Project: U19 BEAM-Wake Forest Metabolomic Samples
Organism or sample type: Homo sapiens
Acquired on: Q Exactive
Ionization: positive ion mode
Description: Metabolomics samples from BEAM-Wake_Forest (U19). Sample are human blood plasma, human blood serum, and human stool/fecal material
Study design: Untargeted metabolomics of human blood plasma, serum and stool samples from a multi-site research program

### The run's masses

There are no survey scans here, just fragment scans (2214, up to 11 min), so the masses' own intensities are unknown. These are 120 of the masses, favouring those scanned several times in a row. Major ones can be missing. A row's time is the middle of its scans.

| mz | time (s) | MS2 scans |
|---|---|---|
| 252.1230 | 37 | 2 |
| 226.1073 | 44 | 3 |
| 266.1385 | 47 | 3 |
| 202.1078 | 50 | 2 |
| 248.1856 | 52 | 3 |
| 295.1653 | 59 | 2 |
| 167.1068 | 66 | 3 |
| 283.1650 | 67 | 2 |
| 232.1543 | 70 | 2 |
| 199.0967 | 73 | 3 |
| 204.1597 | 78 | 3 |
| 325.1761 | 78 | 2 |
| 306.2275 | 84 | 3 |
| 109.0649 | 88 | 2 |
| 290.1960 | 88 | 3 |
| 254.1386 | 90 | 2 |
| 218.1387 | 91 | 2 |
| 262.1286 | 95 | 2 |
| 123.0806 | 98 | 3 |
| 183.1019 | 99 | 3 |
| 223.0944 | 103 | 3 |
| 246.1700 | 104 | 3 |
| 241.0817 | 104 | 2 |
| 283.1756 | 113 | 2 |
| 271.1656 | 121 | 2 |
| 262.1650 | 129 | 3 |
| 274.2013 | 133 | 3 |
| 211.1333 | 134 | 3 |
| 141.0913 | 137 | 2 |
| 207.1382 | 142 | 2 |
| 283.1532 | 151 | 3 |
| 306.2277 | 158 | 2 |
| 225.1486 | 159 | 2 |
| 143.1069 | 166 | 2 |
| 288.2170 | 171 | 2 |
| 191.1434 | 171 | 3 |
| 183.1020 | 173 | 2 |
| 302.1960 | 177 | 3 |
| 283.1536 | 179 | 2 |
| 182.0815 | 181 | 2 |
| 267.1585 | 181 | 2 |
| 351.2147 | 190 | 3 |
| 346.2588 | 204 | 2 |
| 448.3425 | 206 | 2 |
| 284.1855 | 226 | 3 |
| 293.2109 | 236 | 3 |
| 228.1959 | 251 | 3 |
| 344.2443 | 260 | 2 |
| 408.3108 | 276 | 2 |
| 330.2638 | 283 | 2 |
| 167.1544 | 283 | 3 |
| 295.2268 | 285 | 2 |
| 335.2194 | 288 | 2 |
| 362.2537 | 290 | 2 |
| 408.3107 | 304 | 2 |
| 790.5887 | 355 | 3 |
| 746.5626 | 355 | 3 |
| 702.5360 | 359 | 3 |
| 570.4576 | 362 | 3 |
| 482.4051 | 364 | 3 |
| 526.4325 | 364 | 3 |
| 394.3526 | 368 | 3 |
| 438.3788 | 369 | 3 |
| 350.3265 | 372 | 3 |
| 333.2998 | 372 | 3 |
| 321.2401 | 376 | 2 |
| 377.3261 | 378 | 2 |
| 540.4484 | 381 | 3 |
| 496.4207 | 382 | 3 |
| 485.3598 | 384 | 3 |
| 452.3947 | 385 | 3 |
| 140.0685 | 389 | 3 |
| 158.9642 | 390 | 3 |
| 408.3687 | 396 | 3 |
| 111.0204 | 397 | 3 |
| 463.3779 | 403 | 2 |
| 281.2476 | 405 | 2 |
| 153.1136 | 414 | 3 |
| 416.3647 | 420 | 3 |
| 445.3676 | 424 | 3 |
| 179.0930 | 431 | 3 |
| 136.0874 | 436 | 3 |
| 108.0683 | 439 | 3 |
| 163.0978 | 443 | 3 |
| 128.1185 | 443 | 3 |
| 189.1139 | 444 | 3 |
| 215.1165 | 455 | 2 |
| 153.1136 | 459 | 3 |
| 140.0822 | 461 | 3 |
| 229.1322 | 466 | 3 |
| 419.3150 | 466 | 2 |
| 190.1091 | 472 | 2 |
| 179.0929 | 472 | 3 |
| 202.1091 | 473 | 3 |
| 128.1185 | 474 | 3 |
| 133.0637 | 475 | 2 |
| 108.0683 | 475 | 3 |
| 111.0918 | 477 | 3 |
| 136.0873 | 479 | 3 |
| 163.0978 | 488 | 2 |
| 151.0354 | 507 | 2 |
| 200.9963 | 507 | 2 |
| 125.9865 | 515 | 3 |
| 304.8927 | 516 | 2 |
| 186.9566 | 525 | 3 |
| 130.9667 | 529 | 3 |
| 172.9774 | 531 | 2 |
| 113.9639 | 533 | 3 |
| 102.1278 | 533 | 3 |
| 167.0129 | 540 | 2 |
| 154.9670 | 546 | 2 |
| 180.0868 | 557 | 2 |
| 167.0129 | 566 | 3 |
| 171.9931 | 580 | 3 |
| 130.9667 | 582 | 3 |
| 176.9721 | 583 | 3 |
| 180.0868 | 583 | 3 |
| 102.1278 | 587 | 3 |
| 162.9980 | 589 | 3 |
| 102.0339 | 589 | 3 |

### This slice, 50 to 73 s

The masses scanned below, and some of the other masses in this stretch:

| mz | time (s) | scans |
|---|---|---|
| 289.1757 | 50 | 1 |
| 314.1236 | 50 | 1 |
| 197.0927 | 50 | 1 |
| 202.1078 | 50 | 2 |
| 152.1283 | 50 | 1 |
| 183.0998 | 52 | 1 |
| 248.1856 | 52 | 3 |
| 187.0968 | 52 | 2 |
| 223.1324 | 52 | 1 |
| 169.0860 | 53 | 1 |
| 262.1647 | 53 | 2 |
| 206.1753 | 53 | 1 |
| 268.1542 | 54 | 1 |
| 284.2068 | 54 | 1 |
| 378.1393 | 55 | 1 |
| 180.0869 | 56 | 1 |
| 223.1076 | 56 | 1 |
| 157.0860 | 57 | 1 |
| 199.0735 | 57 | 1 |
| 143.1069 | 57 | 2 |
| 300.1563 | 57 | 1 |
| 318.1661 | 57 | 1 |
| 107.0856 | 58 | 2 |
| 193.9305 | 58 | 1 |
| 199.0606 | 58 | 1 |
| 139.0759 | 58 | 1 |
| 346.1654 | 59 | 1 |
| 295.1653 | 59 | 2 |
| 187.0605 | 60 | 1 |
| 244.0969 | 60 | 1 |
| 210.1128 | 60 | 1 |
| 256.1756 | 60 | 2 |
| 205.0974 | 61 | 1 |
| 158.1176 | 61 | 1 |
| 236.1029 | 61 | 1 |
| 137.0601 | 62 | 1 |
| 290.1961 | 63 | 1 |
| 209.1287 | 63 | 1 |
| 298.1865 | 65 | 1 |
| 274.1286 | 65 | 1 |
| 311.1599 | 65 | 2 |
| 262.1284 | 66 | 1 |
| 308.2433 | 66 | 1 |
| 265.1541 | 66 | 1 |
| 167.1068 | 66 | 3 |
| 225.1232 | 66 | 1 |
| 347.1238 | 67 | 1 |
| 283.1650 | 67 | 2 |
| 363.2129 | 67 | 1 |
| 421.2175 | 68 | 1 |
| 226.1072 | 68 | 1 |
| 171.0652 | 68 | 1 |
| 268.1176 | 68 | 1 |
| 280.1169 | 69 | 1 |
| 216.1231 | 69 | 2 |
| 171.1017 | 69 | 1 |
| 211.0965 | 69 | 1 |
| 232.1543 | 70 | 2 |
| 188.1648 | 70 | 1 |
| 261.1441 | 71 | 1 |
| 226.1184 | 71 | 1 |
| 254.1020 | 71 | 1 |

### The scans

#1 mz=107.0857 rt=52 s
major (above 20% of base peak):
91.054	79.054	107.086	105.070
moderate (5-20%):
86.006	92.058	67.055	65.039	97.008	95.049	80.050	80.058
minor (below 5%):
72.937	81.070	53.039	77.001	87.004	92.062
Ion formula C8H11+; adduct and structure open. Estimated probability 1.00.
Annotated peaks:
- 65.039 = C5H5+ (C3H6 lost)
- 67.055 = C5H7+ (C3H4 lost)
- 79.054 = C6H7+ (C2H4 lost)
- 91.054 = C7H7+ (CH4 lost)
- 107.086 = C8H11+ (precursor)
Possible structures for C8H12O [M+H-H2O]+ (probability):
- 2,5-dimethylcyclohexa-2,4-dien-1-ol, CC1=CC=C(C)C(O)C1 0.07
- 1,5-dimethylcyclohexa-2,4-dien-1-ol, CC1=CC=CC(C)(O)C1 0.06
- 1,4-dimethylcyclohexa-2,4-dien-1-ol, CC1=CCC(C)(O)C=C1 0.05
- not listed 0.82

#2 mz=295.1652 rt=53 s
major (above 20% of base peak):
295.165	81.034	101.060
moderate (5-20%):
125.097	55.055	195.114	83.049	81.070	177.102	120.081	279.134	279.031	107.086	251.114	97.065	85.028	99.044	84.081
Likely formula C15H22N2O4 ([M+H]+, ion C15H23N2O4+). Estimated probability 0.82.
Annotated peaks:
- 55.055 = C4H7+
- 81.034 = C5H5O+
- 81.070 = C6H9+
- 83.049 = C5H7O+
- 84.081 = C5H10N+
- 85.028 = C4H5O2+
- 97.065 = C6H9O+
- 99.044 = C5H7O2+
- 101.060 = C5H9O2+
- 107.086 = C8H11+
- 120.081 = C8H10N+
- 125.097 = C8H13O+
- 177.102 = C10H13N2O+
- 195.114 = C10H15N2O2+
- 279.134 = C14H19N2O4+ (CH4 lost)
- 295.165 = C15H23N2O4+ (precursor)

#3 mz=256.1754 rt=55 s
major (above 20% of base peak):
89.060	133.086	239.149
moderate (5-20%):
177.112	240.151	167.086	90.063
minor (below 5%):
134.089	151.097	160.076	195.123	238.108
pentaethylene glycol, OCCOCCOCCOCCOCCO; C10H22O6, [M+NH4]+. No standard was run. Estimated probability 0.91.
Annotated peaks:
- 89.060 = C4H9O2+
- 133.086 = C6H13O3+
- 151.097 = C6H15O4+
- 177.112 = C8H17O4+
- 239.149 = C10H23O6+ (NH3 lost)
Possible structures for C10H22O6 [M+NH4]+ (probability):
- pentaethylene glycol, OCCOCCOCCOCCOCCO 0.91
- not listed 0.09

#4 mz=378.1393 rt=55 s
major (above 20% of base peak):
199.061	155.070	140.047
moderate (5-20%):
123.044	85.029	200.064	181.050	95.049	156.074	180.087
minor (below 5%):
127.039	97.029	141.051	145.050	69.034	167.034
[M+NH4]+ of C15H20O10: Glucosyringic acid, COc1cc(C(=O)O)cc(OC)c1OC1OC(CO)C(O)C(O)C1O, or an isomer much like it. Estimated probability 0.94.
Annotated peaks:
- 85.029 = C4H5O2+
- 95.049 = C6H7O+
- 123.044 = C7H7O2+
- 127.039 = C6H7O3+
- 140.047 = C7H8O3+•
- 155.070 = C8H11O3+
- 180.087 = C6H14NO5+
- 181.050 = C9H9O4+
- 199.061 = C9H11O5+
Possible structures for C15H20O10 [M+NH4]+ (probability):
- Glucosyringic acid, COc1cc(C(=O)O)cc(OC)c1OC1OC(CO)C(O)C(O)C1O 0.40
- Benzoic acid + 1O, 2MeO, O-Hex, COc1cc(C(=O)OC2OC(CO)C(O)C(O)C2O)cc(OC)c1O 0.12
- not listed 0.48

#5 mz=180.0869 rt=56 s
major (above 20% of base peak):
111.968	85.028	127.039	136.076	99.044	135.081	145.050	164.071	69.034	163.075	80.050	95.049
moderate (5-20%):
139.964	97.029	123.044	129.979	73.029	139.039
Ion formula C6H14NO5+; adduct and structure open.

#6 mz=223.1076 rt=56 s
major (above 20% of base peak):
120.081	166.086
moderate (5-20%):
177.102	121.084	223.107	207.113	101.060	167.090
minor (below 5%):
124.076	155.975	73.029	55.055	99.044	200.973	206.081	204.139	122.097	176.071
C11H14N2O3, [M+H]+: Glycyl-L-phenylalanine or an isomer (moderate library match). NCC(=O)NC(Cc1ccccc1)C(=O)O.
Annotated peaks:
- 55.055 = C4H7+
- 101.060 = C5H9O2+
- 120.081 = C8H10N+
- 122.097 = C8H12N+
- 166.086 = C9H12NO2+ (C2H3NO lost)
- 176.071 = C10H10NO2+ (CH5NO lost)
- 177.102 = C10H13N2O+ (CH2O2 lost)
- 206.081 = C11H12NO3+ (NH3 lost)
- 223.107 = C11H15N2O3+ (precursor)

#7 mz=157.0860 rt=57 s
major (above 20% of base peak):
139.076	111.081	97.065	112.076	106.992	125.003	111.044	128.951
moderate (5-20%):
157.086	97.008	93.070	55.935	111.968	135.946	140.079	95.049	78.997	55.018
Likely formula C8H12O3 ([M+H]+, ion C8H13O3+). Estimated probability 0.83.
Annotated peaks:
- 55.018 = C3H3O+
- 93.070 = C7H9+ (CH2O2 + H2O lost)
- 95.049 = C6H7O+ (C2H6O2 lost)
- 97.065 = C6H9O+ (C2H4O2 lost)
- 111.044 = C6H7O2+ (C2H6O lost)
- 111.081 = C7H11O+ (CH2O2 lost)
- 139.076 = C8H11O2+ (H2O lost)
- 157.086 = C8H13O3+ (precursor)
Possible structures for C8H12O3 [M+H]+ (probability):
- 6-(2-oxopropyl)oxan-2-one, CC(=O)CC1CCCC(=O)O1 0.13
- 5-butanoyloxolan-2-one, CCCC(=O)C1CCC(=O)O1 0.08
- 3-(3-oxobutyl)oxolan-2-one, CC(=O)CCC1CCOC1=O 0.04
- not listed 0.75

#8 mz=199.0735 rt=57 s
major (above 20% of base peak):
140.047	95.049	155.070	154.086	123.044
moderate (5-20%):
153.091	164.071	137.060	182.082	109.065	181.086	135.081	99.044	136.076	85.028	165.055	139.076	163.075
By mass alone: 137.060 C8H9O2+, 136.076 C8H10NO+, 135.081 C9H11O+, 123.044 C7H7O2+, 109.065 C7H9O+, 99.044 C5H7O2+, 95.049 C6H7O+, 85.028 C4H5O2+. Commonly read as 136.076 (tyrosine immonium), though other structures fit.

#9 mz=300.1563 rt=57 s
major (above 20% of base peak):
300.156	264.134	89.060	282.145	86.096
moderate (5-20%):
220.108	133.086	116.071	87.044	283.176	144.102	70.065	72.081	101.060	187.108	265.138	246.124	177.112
Tentative composition C13H22N3O5+. A better scan would help confirm this. Estimated probability 0.62.
Annotated peaks:
- 70.065 = C4H8N+
- 72.081 = C4H10N+
- 86.096 = C5H12N+
- 87.044 = C4H7O2+
- 89.060 = C4H9O2+
- 101.060 = C5H9O2+
- 116.071 = C5H10NO2+
- 133.086 = C6H13O3+
- 144.102 = C7H14NO2+
- 177.112 = C8H17O4+
- 187.108 = C8H15N2O3+
- 220.108 = C11H14N3O2+
- 246.124 = C13H16N3O2+ (3 H2O lost)
- 264.134 = C13H18N3O3+ (2 H2O lost)
- 282.145 = C13H20N3O4+ (H2O lost)
- 300.156 = C13H22N3O5+ (precursor)

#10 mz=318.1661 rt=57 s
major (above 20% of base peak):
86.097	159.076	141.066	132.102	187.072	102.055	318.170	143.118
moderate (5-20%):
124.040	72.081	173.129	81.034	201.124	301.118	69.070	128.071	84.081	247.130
Likely formula C13H23N3O6 ([M+H]+, ion C13H24N3O6+). Estimated probability 0.96.
Annotated peaks:
- 69.070 = C5H9+
- 72.081 = C4H10N+
- 81.034 = C5H5O+
- 84.081 = C5H10N+
- 86.097 = C5H12N+
- 102.055 = C4H8NO2+
- 124.040 = C6H6NO2+
- 128.071 = C6H10NO2+
- 132.102 = C6H14NO2+
- 141.066 = C6H9N2O2+
- 143.118 = C7H15N2O+
- 159.076 = C6H11N2O3+
- 173.129 = C8H17N2O2+
- 187.072 = C7H11N2O4+
- 201.124 = C9H17N2O3+
- 247.130 = C10H19N2O5+ (C3H5NO lost)
- 318.170 = C13H24N3O6+ (precursor)

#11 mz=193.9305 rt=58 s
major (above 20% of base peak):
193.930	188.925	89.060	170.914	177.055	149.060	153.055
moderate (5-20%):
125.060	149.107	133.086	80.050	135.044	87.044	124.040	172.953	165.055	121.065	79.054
No annotation.

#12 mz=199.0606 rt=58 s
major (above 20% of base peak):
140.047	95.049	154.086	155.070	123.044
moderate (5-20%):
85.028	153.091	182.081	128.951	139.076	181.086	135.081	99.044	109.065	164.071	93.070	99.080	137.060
Likely formula C9H10O5 ([M+H]+, ion C9H11O5+). Estimated probability 0.99. Likely class: Benzene and substituted derivatives.
Annotated peaks:
- 85.028 = C4H5O2+
- 93.070 = C7H9+
- 95.049 = C6H7O+
- 99.044 = C5H7O2+
- 99.080 = C6H11O+ (C3O4 lost)
- 109.065 = C7H9O+ (C2H2O4 lost)
- 123.044 = C7H7O2+ (C2H4O3 lost)
- 137.060 = C8H9O2+ (CH2O3 lost)
- 140.047 = C7H8O3+•
- 155.070 = C8H11O3+ (CO2 lost)
Possible structures for C9H10O5 [M+H]+ (probability):
- Syringic acid, COc1cc(C(=O)O)cc(OC)c1O 0.09
- 3-Hydroxy-4,5-dimethoxybenzoic acid, COc1cc(C(=O)O)cc(O)c1OC 0.07
- not listed 0.84

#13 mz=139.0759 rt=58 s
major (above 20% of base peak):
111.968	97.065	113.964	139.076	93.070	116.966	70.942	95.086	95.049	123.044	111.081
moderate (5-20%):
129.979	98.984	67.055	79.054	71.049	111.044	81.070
Elutes with scan 7, and the two masses fit one molecule, C8H12O3, as [M+H]+ there and [M+H-H2O]+ here. That would make the ion C8H11O2+.
Annotated peaks:
- 67.055 = C5H7+ (C3H4O2 lost)
- 71.049 = C4H7O+ (C4H4O lost)
- 79.054 = C6H7+ (C2H4O2 lost)
- 81.070 = C6H9+ (C2H2O2 lost)
- 93.070 = C7H9+ (CH2O2 lost)
- 95.049 = C6H7O+ (C2H4O lost)
- 95.086 = C7H11+ (CO2 lost)
- 97.065 = C6H9O+ (C2H2O lost)
- 111.044 = C6H7O2+ (C2H4 lost)
- 111.081 = C7H11O+ (CO lost)
- 123.044 = C7H7O2+ (CH4 lost)
- 139.076 = C8H11O2+ (precursor)

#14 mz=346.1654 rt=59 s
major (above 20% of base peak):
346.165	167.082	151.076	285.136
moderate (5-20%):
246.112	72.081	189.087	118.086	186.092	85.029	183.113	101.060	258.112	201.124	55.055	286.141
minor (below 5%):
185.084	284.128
By mass alone: 167.082 C8H11N2O2+, 151.076 C9H11O2+, 118.086 C5H12NO2+, 101.060 C5H9O2+, 85.029 C4H5O2+, 72.081 C4H10N+, 55.055 C4H7+.

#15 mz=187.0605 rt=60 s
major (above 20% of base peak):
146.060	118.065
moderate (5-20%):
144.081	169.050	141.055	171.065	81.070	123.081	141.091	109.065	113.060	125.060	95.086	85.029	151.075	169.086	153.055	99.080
Tentative composition C8H11O5+. The call may need more than this one scan. Some main peaks are unassigned, so the spectrum may be mixed.

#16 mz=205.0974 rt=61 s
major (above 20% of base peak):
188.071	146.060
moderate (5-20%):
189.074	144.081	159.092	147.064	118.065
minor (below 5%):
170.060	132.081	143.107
[M+H]+, C11H12N2O2, NC(Cc1c[nH]c2ccccc12)C(=O)O, Tryptophan [level 2] Ambiguous: O=C(O)CNCc1c[nH]c2ccccc12 fits too.
Annotated peaks:
- 118.065 = C8H8N+ (C3H5NO2 lost)
- 132.081 = C9H10N+ (C2H3NO2 lost)
- 144.081 = C10H10N+ (CH3NO2 lost)
- 146.060 = C9H8NO+ (C2H5NO lost)
- 159.092 = C10H11N2+ (CH2O2 lost)
- 170.060 = C11H8NO+ (H2O + NH3 lost)
- 188.071 = C11H10NO2+ (NH3 lost)

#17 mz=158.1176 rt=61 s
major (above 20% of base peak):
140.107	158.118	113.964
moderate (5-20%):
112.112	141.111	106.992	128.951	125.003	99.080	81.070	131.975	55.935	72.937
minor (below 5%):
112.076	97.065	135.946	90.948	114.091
Ion formula C8H16NO2+; adduct and structure open. Estimated probability 1.00.
Annotated peaks:
- 81.070 = C6H9+ (C2H7NO2 lost)
- 97.065 = C6H9O+ (C2H7NO lost)
- 99.080 = C6H11O+ (C2H5NO lost)
- 112.076 = C6H10NO+ (C2H6O lost)
- 112.112 = C7H14N+ (CH2O2 lost)
- 140.107 = C8H14NO+ (H2O lost)
- 158.118 = C8H16NO2+ (precursor)

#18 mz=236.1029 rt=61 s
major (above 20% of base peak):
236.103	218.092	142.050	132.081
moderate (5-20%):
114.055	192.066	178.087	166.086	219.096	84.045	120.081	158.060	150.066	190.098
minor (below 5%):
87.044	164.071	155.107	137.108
Ion formula C11H14N3O3+; adduct and structure open. Estimated probability 0.93.
Annotated peaks:
- 84.045 = C4H6NO+
- 87.044 = C4H7O2+
- 114.055 = C5H8NO2+
- 120.081 = C8H10N+
- 132.081 = C9H10N+
- 137.108 = C8H13N2+ (C3HNO3 lost)
- 142.050 = C6H8NO3+ (C5H6N2 lost)
- 150.066 = C7H8N3O+ (C4H6O2 lost)
- 158.060 = C10H8NO+ (CH6N2O2 lost)
- 164.071 = C9H10NO2+ (C2H4N2O lost)
- 166.086 = C9H12NO2+ (C2H2N2O lost)
- 178.087 = C10H12NO2+ (CH2N2O lost)
- 190.098 = C10H12N3O+ (CH2O2 lost)
- 192.066 = C10H10NO3+ (CH4N2 lost)
- 218.092 = C11H12N3O2+ (H2O lost)
- 236.103 = C11H14N3O3+ (precursor)

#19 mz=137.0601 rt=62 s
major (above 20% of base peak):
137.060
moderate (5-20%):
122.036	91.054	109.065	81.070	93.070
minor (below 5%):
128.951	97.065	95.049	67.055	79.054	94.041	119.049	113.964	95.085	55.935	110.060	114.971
Ion formula C8H9O2+; adduct and structure open. Estimated probability 0.99.
Annotated peaks:
- 67.055 = C5H7+ (C3H2O2 lost)
- 79.054 = C6H7+ (C2H2O2 lost)
- 81.070 = C6H9+ (C2O2 lost)
- 91.054 = C7H7+ (CH2O2 lost)
- 93.070 = C7H9+ (CO2 lost)
- 94.041 = C6H6O+•
- 95.049 = C6H7O+ (C2H2O lost)
- 109.065 = C7H9O+ (CO lost)
- 119.049 = C8H7O+ (H2O lost)
- 122.036 = C7H6O2+•
- 137.060 = C8H9O2+ (precursor)

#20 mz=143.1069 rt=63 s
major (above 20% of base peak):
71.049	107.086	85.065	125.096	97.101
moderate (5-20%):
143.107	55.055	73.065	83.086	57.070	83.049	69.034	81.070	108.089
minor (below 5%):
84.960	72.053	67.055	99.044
Ion formula C8H15O2+; adduct and structure open. Estimated probability 1.00.
Annotated peaks:
- 55.055 = C4H7+ (C4H8O2 lost)
- 57.070 = C4H9+ (C4H6O2 lost)
- 67.055 = C5H7+ (C3H8O2 lost)
- 69.034 = C4H5O+ (C4H10O lost)
- 71.049 = C4H7O+ (C4H8O lost)
- 73.065 = C4H9O+ (C4H6O lost)
- 81.070 = C6H9+ (C2H6O2 lost)
- 83.049 = C5H7O+ (C3H8O lost)
- 83.086 = C6H11+ (C2H4O2 lost)
- 85.065 = C5H9O+ (C3H6O lost)
- 97.101 = C7H13+ (CH2O2 lost)
- 107.086 = C8H11+ (2 H2O lost)
- 125.096 = C8H13O+ (H2O lost)
- 143.107 = C8H15O2+ (precursor)

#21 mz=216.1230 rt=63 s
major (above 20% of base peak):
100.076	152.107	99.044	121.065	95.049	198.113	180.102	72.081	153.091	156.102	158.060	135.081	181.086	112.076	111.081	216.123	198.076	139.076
Ion formula C10H18NO4+; adduct and structure open. Estimated probability 1.00.
Annotated peaks:
- 72.081 = C4H10N+
- 95.049 = C6H7O+
- 99.044 = C5H7O2+
- 100.076 = C5H10NO+
- 111.081 = C7H11O+
- 112.076 = C6H10NO+
- 121.065 = C8H9O+
- 135.081 = C9H11O+
- 139.076 = C8H11O2+ (C2H7NO2 lost)
- 152.107 = C9H14NO+ (CH2O2 + H2O lost)
- 153.091 = C9H13O2+ (CH5NO2 lost)
- 156.102 = C8H14NO2+ (C2H4O2 lost)
- 180.102 = C10H14NO2+ (2 H2O lost)
- 181.086 = C10H13O3+ (H2O + NH3 lost)
- 198.113 = C10H16NO3+ (H2O lost)
- 216.123 = C10H18NO4+ (precursor)

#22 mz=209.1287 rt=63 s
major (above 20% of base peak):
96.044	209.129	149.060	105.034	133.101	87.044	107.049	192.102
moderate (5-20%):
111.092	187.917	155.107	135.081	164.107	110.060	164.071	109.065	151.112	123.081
Ion formula C11H17N2O2+; adduct and structure open. Estimated probability 0.93.
Annotated peaks:
- 87.044 = C4H7O2+
- 96.044 = C5H6NO+
- 105.034 = C7H5O+
- 107.049 = C7H7O+
- 109.065 = C7H9O+
- 110.060 = C6H8NO+ (C5H9NO lost)
- 111.092 = C6H11N2+ (C5H6O2 lost)
- 123.081 = C8H11O+ (C3H6N2O lost)
- 133.101 = C10H13+ (CH4N2O2 lost)
- 135.081 = C9H11O+ (C2H6N2O lost)
- 149.060 = C9H9O2+ (C2H8N2 lost)
- 151.112 = C10H15O+ (CH2N2O lost)
- 155.107 = C9H15O2+ (C2H2N2 lost)
- 164.071 = C9H10NO2+ (C2H7N lost)
- 164.107 = C10H14NO+ (CH3NO lost)
- 192.102 = C11H14NO2+ (NH3 lost)
- 209.129 = C11H17N2O2+ (precursor)

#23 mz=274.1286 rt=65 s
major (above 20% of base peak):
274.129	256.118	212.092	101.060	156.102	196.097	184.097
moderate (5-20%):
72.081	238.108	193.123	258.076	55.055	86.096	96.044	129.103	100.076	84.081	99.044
Ion formula C12H20NO6+; adduct and structure open. Estimated probability 0.99.
Annotated peaks:
- 55.055 = C4H7+
- 72.081 = C4H10N+
- 84.081 = C5H10N+
- 86.096 = C5H12N+
- 96.044 = C5H6NO+
- 99.044 = C5H7O2+
- 100.076 = C5H10NO+
- 101.060 = C5H9O2+
- 156.102 = C8H14NO2+
- 184.097 = C9H14NO3+ (C3H6O3 lost)
- 196.097 = C10H14NO3+ (C2H6O3 lost)
- 212.092 = C10H14NO4+ (C2H6O2 lost)
- 238.108 = C12H16NO4+ (2 H2O lost)
- 256.118 = C12H18NO5+ (H2O lost)
- 274.129 = C12H20NO6+ (precursor)

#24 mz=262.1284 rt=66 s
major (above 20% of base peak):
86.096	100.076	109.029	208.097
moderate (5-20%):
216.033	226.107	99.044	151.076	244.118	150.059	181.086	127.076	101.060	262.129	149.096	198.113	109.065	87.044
Likely formula C11H19NO6 ([M+H]+, ion C11H20NO6+). Estimated probability 0.82.
Annotated peaks:
- 86.096 = C5H12N+
- 87.044 = C4H7O2+
- 99.044 = C5H7O2+
- 100.076 = C5H10NO+
- 101.060 = C5H9O2+
- 109.029 = C6H5O2+
- 109.065 = C7H9O+
- 127.076 = C7H11O2+
- 149.096 = C10H13O+
- 151.076 = C9H11O2+
- 181.086 = C10H13O3+
- 198.113 = C10H16NO3+ (CH2O2 + H2O lost)
- 208.097 = C11H14NO3+ (3 H2O lost)
- 226.107 = C11H16NO4+ (2 H2O lost)
- 244.118 = C11H18NO5+ (H2O lost)
- 262.129 = C11H20NO6+ (precursor)

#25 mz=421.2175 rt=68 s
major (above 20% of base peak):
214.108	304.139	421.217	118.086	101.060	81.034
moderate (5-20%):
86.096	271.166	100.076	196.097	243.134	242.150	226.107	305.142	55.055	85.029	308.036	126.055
By mass alone: 126.055 C6H8NO2+, 118.086 C5H12NO2+, 101.060 C5H9O2+, 100.076 C5H10NO+, 86.096 C5H12N+, 85.029 C4H5O2+, 81.034 C5H5O+, 55.055 C4H7+. Commonly read as 86.096 (leucine or isoleucine immonium), though other structures fit. Tentative formulas, best first: C18H33N2O9+, score 0.19.

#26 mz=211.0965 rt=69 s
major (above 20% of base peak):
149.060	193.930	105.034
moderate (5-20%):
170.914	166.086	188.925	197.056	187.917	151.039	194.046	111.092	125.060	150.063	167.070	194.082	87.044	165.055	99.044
Likely formula C11H14O4 ([M+H]+, ion C11H15O4+). Estimated probability 0.80.
Annotated peaks:
- 87.044 = C4H7O2+
- 99.044 = C5H7O2+
- 105.034 = C7H5O+
- 125.060 = C7H9O2+ (C4H6O2 lost)
- 149.060 = C9H9O2+ (C2H6O2 lost)
- 151.039 = C8H7O3+ (C3H8O lost)
- 165.055 = C9H9O3+ (C2H6O lost)
- 167.070 = C9H11O3+ (C2H4O lost)
Possible structures for C11H14O4 [M+H]+ (probability):
- 2-(2-Hydroxyethoxy)ethyl benzoate, O=C(OCCOCCO)c1ccccc1 0.19
- 5-(3',5')-Dihydroxyphenyl-gamma-valerolactone, Oc1cc(O)cc(CC2CCC(O)O2)c1 0.03
- not listed 0.78

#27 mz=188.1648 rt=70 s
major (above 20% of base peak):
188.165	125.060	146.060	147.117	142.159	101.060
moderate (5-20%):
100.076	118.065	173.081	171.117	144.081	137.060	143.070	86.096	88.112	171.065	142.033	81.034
Likely formula C10H21NO2 ([M+H]+, ion C10H22NO2+). Some main peaks are unassigned, so the spectrum may be mixed.

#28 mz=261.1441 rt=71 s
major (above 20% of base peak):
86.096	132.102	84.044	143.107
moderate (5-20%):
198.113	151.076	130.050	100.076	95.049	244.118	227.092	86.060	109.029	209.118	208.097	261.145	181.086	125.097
[M+H]+ of C11H20N2O5; a weak lead is gamma-Glutamylleucine, CC(C)CC(NC(=O)CCC(N)C(=O)O)C(=O)O or something close to it. Estimated probability 0.58. Likely class: Carboxylic acids and derivatives.
Annotated peaks:
- 84.044 = C4H6NO+
- 86.060 = C4H8NO+
- 86.096 = C5H12N+
- 95.049 = C6H7O+
- 100.076 = C5H10NO+
- 109.029 = C6H5O2+
- 125.097 = C8H13O+
- 130.050 = C5H8NO3+
- 132.102 = C6H14NO2+
- 143.107 = C8H15O2+
- 151.076 = C9H11O2+
- 181.086 = C10H13O3+
- 198.113 = C10H16NO3+ (CH5NO2 lost)
- 208.097 = C11H14NO3+ (2 H2O + NH3 lost)
- 244.118 = C11H18NO5+ (NH3 lost)
- 261.145 = C11H21N2O5+ (precursor)
Possible structures for C11H20N2O5 [M+H]+ (probability):
- gamma-Glutamylleucine, CC(C)CC(NC(=O)CCC(N)C(=O)O)C(=O)O 0.22
- gamma-Glu-Ile, CCC(C)C(NC(=O)CCC(N)C(=O)O)C(=O)O 0.21
- Glu-Leu, CC(C)CC(NC(=O)C(N)CCC(=O)O)C(=O)O 0.03
- not listed 0.54

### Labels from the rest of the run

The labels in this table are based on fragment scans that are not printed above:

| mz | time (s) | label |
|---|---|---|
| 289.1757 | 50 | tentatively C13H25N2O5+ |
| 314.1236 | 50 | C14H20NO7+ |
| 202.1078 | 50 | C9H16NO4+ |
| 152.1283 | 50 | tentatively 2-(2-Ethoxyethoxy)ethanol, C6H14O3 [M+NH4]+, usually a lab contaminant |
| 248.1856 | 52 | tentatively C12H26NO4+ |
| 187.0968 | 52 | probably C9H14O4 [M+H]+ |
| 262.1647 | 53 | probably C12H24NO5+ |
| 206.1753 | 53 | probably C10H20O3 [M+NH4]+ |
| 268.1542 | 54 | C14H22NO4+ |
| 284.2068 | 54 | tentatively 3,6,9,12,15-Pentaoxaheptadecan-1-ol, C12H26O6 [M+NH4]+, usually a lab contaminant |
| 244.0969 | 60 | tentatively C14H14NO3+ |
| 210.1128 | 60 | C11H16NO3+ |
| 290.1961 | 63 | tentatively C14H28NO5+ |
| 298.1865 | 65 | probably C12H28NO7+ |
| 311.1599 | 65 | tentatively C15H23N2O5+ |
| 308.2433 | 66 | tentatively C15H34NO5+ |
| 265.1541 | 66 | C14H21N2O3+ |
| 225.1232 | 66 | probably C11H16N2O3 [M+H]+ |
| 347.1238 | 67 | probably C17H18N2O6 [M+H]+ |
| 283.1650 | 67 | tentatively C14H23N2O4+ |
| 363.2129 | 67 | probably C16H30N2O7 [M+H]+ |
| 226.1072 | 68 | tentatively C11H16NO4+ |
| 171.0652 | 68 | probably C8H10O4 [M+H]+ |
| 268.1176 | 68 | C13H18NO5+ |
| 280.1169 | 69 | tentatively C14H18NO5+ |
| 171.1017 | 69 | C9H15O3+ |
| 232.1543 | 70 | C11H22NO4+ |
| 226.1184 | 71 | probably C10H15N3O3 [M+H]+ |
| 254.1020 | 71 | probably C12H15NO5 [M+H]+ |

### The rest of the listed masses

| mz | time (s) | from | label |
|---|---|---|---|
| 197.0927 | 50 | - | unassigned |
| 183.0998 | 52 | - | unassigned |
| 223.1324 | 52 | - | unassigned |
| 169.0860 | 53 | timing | probably [M+H-H2O]+ of the molecule that gives 187.0968 (C9H14O4) |
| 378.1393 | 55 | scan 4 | Glucosyringic acid or an isomer, C15H20O10 [M+NH4]+ |
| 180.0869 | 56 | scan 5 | probably C6H14NO5+ |
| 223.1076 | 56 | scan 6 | tentatively Glycyl-L-phenylalanine or an isomer, C11H14N2O3 [M+H]+ |
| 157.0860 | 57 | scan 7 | probably C8H12O3 [M+H]+ |
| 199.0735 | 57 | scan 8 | unassigned |
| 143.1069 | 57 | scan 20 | C8H15O2+ |
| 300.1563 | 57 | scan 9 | tentatively C13H22N3O5+ |
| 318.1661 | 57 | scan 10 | probably C13H23N3O6 [M+H]+ |
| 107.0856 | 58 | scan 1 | C8H11+ |
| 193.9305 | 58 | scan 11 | unassigned |
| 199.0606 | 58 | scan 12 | probably C9H10O5 [M+H]+ |
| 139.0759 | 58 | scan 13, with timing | probably [M+H-H2O]+ of the molecule that gives 157.0860 (C8H12O3) |
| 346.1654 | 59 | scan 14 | unassigned |
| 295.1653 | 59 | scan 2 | probably C15H22N2O4 [M+H]+ |
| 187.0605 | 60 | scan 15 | tentatively C8H11O5+ (the spectrum may be mixed) |
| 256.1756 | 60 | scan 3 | pentaethylene glycol, C10H22O6 [M+NH4]+, usually a lab contaminant |
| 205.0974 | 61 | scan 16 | putatively Tryptophan or an isomer, C11H12N2O2 [M+H]+ |
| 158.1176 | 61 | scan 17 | C8H16NO2+ |
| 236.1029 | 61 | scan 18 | C11H14N3O3+ |
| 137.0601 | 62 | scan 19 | C8H9O2+ |
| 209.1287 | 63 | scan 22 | C11H17N2O2+ |
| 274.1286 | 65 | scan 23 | C12H20NO6+ |
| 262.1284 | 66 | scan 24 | probably C11H19NO6 [M+H]+ |
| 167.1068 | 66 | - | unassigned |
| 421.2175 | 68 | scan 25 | unassigned |
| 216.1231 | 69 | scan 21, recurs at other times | C10H18NO4+ (perhaps background, or a peak's tail) |
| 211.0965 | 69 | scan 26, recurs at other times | probably C11H14O4 [M+H]+ (perhaps background, or a peak's tail) |
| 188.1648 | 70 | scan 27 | probably C10H21NO2 [M+H]+ (the spectrum may be mixed) |
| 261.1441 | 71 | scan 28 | tentatively gamma-Glutamylleucine or an isomer, C11H20N2O5 [M+H]+ |

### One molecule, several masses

- At 52 s, 2 masses probably come from one molecule, C9H14O4: 187.0968 [M+H]+ and 169.0860 [M+H-H2O]+.
- At 57 s, 2 masses probably come from one molecule, C8H12O3: 157.0860 [M+H]+ and 139.0759 [M+H-H2O]+.